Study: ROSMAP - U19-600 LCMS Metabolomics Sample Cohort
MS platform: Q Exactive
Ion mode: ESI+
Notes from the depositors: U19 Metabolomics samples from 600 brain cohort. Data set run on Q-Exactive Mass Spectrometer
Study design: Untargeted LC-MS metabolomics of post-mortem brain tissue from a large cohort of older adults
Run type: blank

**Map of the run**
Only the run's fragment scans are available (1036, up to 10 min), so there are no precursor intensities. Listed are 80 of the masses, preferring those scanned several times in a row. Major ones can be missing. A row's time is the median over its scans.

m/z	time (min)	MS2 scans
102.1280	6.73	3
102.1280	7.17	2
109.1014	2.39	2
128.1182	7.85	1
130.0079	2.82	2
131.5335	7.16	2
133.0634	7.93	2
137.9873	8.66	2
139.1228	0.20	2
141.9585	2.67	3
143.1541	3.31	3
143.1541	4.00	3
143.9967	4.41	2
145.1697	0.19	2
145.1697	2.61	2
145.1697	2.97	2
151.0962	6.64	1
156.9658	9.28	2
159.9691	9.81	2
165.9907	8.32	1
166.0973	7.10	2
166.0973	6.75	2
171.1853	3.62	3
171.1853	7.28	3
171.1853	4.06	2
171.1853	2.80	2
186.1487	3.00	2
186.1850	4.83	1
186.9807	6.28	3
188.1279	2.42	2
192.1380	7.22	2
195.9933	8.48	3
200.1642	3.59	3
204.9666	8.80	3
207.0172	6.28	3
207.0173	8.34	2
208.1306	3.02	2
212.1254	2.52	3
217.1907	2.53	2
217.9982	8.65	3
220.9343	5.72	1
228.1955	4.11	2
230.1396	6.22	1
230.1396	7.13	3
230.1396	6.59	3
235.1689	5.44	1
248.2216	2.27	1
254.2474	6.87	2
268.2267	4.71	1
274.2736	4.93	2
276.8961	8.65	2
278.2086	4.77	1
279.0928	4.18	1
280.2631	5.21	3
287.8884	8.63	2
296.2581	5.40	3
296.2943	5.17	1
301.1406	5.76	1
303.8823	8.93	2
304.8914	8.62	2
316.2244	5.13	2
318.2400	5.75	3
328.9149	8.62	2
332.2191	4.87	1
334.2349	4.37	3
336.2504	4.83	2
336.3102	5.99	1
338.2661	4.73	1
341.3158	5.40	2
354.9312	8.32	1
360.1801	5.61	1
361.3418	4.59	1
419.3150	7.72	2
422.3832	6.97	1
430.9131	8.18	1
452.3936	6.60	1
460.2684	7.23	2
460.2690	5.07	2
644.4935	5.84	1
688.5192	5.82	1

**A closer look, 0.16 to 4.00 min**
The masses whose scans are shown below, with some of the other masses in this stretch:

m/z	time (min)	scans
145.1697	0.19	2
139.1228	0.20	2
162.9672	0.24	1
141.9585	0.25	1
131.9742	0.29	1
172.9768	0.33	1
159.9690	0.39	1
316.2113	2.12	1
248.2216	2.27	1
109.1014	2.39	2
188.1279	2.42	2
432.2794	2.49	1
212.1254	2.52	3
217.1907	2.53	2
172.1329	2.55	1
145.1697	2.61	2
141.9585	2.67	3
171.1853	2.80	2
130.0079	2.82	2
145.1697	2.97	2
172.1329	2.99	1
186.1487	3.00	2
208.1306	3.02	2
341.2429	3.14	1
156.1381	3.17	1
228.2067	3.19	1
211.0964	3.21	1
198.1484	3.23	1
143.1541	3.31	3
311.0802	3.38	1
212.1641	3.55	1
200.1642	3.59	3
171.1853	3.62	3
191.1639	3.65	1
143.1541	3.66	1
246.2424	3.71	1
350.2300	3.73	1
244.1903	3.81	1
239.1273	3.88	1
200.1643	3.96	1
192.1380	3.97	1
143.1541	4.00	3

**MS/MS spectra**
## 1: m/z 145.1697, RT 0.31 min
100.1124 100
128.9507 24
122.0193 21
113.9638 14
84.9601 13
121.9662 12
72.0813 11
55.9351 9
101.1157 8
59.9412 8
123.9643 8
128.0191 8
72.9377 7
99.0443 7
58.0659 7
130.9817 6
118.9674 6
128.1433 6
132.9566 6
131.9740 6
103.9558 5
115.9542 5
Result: Ion C8H21N2+, likely [M+H]+ of C8H20N2; structure open.
Fragment ions:
  128.1433 C8H18N+
  100.1124 C6H14N+
  72.0813 C4H10N+
  58.0659 C3H8N+

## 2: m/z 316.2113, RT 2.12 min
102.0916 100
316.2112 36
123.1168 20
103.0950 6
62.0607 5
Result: Ion C16H30NO5+, likely [M+H]+ of C16H29NO5; structure open. Class: Fatty Acyls.
Ranked candidates for C16H29NO5 [M+H]+:
  COC(=O)CCC(=O)OCCN1C(C)(C)CC(O)CC1(C)C: 11%
  CC1(C)CC(OC(=O)CCCC(=O)O)CC(C)(C)N1CCO (in silico): 3%
  COC(=O)CCC(=O)OC1CC(C)(C)N(CCO)C(C)(C)C1 (in silico): 3%
  not listed: 83%
Fragment ions:
  316.2112 precursor
  123.1168 C9H15+
  102.0916 C5H12NO+
  62.0607 C2H8NO+

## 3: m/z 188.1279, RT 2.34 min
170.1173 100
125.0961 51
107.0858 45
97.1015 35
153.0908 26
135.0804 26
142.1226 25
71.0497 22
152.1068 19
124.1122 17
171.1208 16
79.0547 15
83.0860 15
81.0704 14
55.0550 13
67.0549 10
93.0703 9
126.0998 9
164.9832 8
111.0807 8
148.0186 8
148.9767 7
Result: Ion C9H18NO3+, likely [M+H]+ of C9H17NO3; structure open. Class: Fatty Acyls.
Ranked candidates for C9H17NO3 [M+H]+:
  9-amino-9-oxononanoic acid, NC(=O)CCCCCCCC(=O)O: 52%
  8-amino-7-oxononanoic acid, CC(N)C(=O)CCCCCC(=O)O: 7%
  8-amino-2-methyl-8-oxooctanoic acid, CC(CCCCCC(N)=O)C(=O)O: 5%
  not listed: 36%
Fragment ions:
  170.1173 C9H16NO2+
  153.0908 C9H13O2+
  152.1068 C9H14NO+
  142.1226 C8H16NO+
  135.0804 C9H11O+
  125.0961 C8H13O+
  124.1122 C8H14N+
  111.0807 C7H11O+
  107.0858 C8H11+
  97.1015 C7H13+
  93.0703 C7H9+
  83.0860 C6H11+
  81.0704 C6H9+
  79.0547 C6H7+
  71.0497 C4H7O+
  67.0549 C5H7+
  55.0550 C4H7+

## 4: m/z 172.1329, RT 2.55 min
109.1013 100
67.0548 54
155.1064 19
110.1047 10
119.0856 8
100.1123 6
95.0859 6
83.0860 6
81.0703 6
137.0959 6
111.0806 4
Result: Composition C9H18NO2+; not identified further.
Fragment ions:
  155.1064 C9H15O2+
  137.0959 C9H13O+
  119.0856 C9H11+
  111.0806 C7H11O+
  109.1013 C8H13+
  95.0859 C7H11+
  83.0860 C6H11+
  81.0703 C6H9+
  67.0548 C5H7+

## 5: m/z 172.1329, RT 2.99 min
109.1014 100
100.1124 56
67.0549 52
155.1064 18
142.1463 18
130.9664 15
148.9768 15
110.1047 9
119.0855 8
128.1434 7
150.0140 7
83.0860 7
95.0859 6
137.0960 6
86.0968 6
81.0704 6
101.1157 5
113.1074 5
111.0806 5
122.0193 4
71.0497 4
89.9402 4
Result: Composition C9H18NO2+; not identified further.
Fragment ions:
  155.1064 C9H15O2+
  137.0960 C9H13O+
  119.0855 C9H11+
  111.0806 C7H11O+
  109.1014 C8H13+
  95.0859 C7H11+
  83.0860 C6H11+
  81.0704 C6H9+
  71.0497 C4H7O+
  67.0549 C5H7+

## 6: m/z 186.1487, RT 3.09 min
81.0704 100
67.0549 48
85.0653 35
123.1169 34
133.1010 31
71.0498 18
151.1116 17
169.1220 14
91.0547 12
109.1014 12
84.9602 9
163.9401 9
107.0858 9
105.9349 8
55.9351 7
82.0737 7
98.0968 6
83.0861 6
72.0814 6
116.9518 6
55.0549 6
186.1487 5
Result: Composition C10H20NO2+; not identified further.
Fragment ions:
  186.1487 precursor
  169.1220 C10H17O2+
  151.1116 C10H15O+
  133.1010 C10H13+
  123.1169 C9H15+
  109.1014 C8H13+
  107.0858 C8H11+
  91.0547 C7H7+
  85.0653 C5H9O+
  83.0861 C6H11+
  81.0704 C6H9+
  71.0498 C4H7O+
  67.0549 C5H7+
  55.0549 C4H7+

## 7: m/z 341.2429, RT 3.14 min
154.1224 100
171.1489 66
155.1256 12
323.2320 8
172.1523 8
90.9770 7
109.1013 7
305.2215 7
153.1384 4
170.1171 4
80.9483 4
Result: Ion C18H33N2O4+, likely [M+H]+ of C18H32N2O4; structure open.
Fragment ions:
  323.2320 C18H31N2O3+
  305.2215 C18H29N2O2+
  171.1489 C9H19N2O+
  170.1171 C9H16NO2+
  154.1224 C9H16NO+
  153.1384 C9H17N2+
  109.1013 C8H13+

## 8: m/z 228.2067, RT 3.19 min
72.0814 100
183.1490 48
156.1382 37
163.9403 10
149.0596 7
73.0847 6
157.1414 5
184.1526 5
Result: Composition C12H26N3O+; not identified further.
Fragment ions:
  183.1490 C10H19N2O+
  156.1382 C9H18NO+
  72.0814 C4H10N+

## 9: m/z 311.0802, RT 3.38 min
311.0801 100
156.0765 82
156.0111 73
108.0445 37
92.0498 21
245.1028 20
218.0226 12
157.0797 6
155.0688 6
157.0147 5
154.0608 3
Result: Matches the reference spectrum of Sulfadimethoxine. Formula C12H14N4O4S, ion [M+H]+, structure COc1cc(NS(=O)(=O)c2ccc(N)cc2)nc(OC)n1. Ambiguous: Sulfadoxine (COc1ncnc(NS(=O)(=O)c2ccc(N)cc2)c1OC) fits too.
Fragment ions:
  311.0801 precursor
  245.1028 C12H13N4O2+
  218.0226 C6H8N3O4S+
  156.0765 C6H10N3O2+
  156.0111 C6H6NO2S+
  154.0608 C6H8N3O2+
  108.0445 C6H6NO+
  92.0498 C6H6N+

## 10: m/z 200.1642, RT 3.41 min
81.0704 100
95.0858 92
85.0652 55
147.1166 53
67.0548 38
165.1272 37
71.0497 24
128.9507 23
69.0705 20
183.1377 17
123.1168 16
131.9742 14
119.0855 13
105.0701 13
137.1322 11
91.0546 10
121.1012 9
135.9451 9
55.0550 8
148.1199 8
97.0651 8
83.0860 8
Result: Composition C11H22NO2+; not identified further.
Fragment ions:
  183.1377 C11H19O2+
  165.1272 C11H17O+
  147.1166 C11H15+
  137.1322 C10H17+
  123.1168 C9H15+
  121.1012 C9H13+
  119.0855 C9H11+
  105.0701 C8H9+
  97.0651 C6H9O+
  95.0858 C7H11+
  91.0546 C7H7+
  85.0652 C5H9O+
  83.0860 C6H11+
  81.0704 C6H9+
  71.0497 C4H7O+
  69.0705 C5H9+
  67.0548 C5H7+
  55.0550 C4H7+

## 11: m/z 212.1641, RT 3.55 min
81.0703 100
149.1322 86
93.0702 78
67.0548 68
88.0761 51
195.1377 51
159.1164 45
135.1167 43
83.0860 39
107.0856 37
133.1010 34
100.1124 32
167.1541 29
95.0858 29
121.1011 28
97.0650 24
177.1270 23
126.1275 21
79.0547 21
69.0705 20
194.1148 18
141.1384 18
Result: Composition C12H22NO2+; not identified further.
Fragment ions:
  195.1377 C12H19O2+
  177.1270 C12H17O+
  159.1164 C12H15+
  149.1322 C11H17+
  135.1167 C10H15+
  133.1010 C10H13+
  121.1011 C9H13+
  107.0856 C8H11+
  97.0650 C6H9O+
  95.0858 C7H11+
  93.0702 C7H9+
  83.0860 C6H11+
  81.0703 C6H9+
  79.0547 C6H7+
  69.0705 C5H9+
  67.0548 C5H7+

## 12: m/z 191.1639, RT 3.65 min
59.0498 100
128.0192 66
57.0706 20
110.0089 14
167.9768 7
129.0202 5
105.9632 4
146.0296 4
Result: Ion C10H23O3+, likely [M+H]+ of C10H22O3; structure open.
Ranked candidates for C10H22O3 [M+H]+:
  1-(1-butoxypropan-2-yloxy)propan-2-ol, CCCCOCC(C)OCC(C)O: 27%
  2-(2-butoxypropoxy)propan-1-ol, CCCCOC(C)COC(C)CO: 5%
  3-(3-butoxypropoxy)propan-1-ol, CCCCOCCCOCCCO (in silico): 3%
  1-(2-butoxypropoxy)propan-2-ol, CCCCOC(C)COCC(C)O: 3%
  not listed: 62%
Fragment ions:
  59.0498 C3H7O+
  57.0706 C4H9+

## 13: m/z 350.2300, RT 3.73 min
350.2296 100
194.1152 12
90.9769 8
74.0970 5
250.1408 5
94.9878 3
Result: Composition C18H33NNaO4+; not identified further.
Fragment ions:
  350.2296 precursor
  250.1408 C12H21NNaO3+
  194.1152 C9H17NNaO2+
  74.0970 C4H12N+

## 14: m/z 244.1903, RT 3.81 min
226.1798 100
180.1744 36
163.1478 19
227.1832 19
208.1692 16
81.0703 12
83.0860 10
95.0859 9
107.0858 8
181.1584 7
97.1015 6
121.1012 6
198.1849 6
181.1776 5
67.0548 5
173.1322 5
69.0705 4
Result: Ion C13H26NO3+, likely [M+H]+ of C13H25NO3; structure open.
Ranked candidates for C13H25NO3 [M+H]+:
  13-amino-13-oxotridecanoic acid, NC(=O)CCCCCCCCCCCC(=O)O (in silico): 21%
  not listed: 79%
Fragment ions:
  226.1798 C13H24NO2+
  208.1692 C13H22NO+
  198.1849 C12H24NO+
  181.1584 C12H21O+
  180.1744 C12H22N+
  173.1322 C13H17+
  163.1478 C12H19+
  121.1012 C9H13+
  107.0858 C8H11+
  97.1015 C7H13+
  95.0859 C7H11+
  83.0860 C6H11+
  81.0703 C6H9+
  69.0705 C5H9+
  67.0548 C5H7+

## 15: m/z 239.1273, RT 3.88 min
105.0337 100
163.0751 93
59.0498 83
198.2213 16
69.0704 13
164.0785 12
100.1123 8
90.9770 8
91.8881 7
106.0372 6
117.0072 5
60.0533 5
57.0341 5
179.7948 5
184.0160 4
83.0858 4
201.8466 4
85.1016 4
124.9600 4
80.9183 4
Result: Ion C13H19O4+, likely [M+H]+ of C13H18O4; structure open.
Ranked candidates for C13H18O4 [M+H]+:
  1-(1-hydroxypropan-2-yloxy)propan-2-yl benzoate, CC(CO)OCC(C)OC(=O)c1ccccc1: 5%
  3-(3-hydroxypropoxy)propyl benzoate, O=C(OCCCOCCCO)c1ccccc1: 4%
  1-(2-hydroxypropoxy)propan-2-yl benzoate, CC(O)COCC(C)OC(=O)c1ccccc1: 3%
  not listed: 88%
Fragment ions:
  163.0751 C10H11O2+
  105.0337 C7H5O+
  85.1016 C6H13+
  83.0858 C6H11+
  69.0704 C5H9+
  59.0498 C3H7O+
  57.0341 C3H5O+

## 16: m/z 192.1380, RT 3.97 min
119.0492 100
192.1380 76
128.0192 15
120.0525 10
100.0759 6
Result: Composition C12H18NO+; not identified further.
Fragment ions:
  192.1380 precursor
  119.0492 C8H7O+
  100.0759 C5H10NO+

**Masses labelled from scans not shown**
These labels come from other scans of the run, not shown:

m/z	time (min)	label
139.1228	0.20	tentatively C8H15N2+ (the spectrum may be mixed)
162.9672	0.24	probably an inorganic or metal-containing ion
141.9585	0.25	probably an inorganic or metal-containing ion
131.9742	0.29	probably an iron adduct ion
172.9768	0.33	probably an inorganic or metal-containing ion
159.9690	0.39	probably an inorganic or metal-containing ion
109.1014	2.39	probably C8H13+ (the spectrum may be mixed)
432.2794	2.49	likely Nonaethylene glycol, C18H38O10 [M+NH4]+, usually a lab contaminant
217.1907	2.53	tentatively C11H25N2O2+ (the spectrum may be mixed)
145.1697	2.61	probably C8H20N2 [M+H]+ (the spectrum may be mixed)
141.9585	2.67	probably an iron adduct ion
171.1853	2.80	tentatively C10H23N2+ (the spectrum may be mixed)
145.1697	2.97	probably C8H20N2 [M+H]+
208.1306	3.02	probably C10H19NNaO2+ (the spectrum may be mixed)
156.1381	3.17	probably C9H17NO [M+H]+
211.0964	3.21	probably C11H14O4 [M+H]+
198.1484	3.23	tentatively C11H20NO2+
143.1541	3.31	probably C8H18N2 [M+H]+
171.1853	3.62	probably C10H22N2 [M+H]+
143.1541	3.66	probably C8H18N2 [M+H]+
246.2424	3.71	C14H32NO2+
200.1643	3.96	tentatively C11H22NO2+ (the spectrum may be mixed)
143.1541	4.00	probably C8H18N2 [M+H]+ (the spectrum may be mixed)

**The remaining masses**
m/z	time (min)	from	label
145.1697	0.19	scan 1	probably C8H20N2 [M+H]+
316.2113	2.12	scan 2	probably C16H29NO5 [M+H]+
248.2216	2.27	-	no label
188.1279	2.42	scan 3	probably C9H17NO3 [M+H]+
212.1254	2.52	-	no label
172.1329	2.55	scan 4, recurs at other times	C9H18NO2+ (perhaps background, or a peak's tail)
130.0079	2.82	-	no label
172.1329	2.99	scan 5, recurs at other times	C9H18NO2+ (perhaps background, or a peak's tail)
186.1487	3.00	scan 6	C10H20NO2+
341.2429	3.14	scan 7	probably C18H32N2O4 [M+H]+
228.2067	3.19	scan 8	C12H26N3O+
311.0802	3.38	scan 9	putatively Sulfadimethoxine or an isomer, C12H14N4O4S [M+H]+, often an added standard
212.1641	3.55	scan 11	C12H22NO2+
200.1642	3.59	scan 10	C11H22NO2+
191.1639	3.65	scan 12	probably C10H22O3 [M+H]+
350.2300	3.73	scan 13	C18H33NNaO4+
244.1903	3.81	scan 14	probably C13H25NO3 [M+H]+
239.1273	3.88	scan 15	probably C13H18O4 [M+H]+
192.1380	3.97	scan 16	C12H18NO+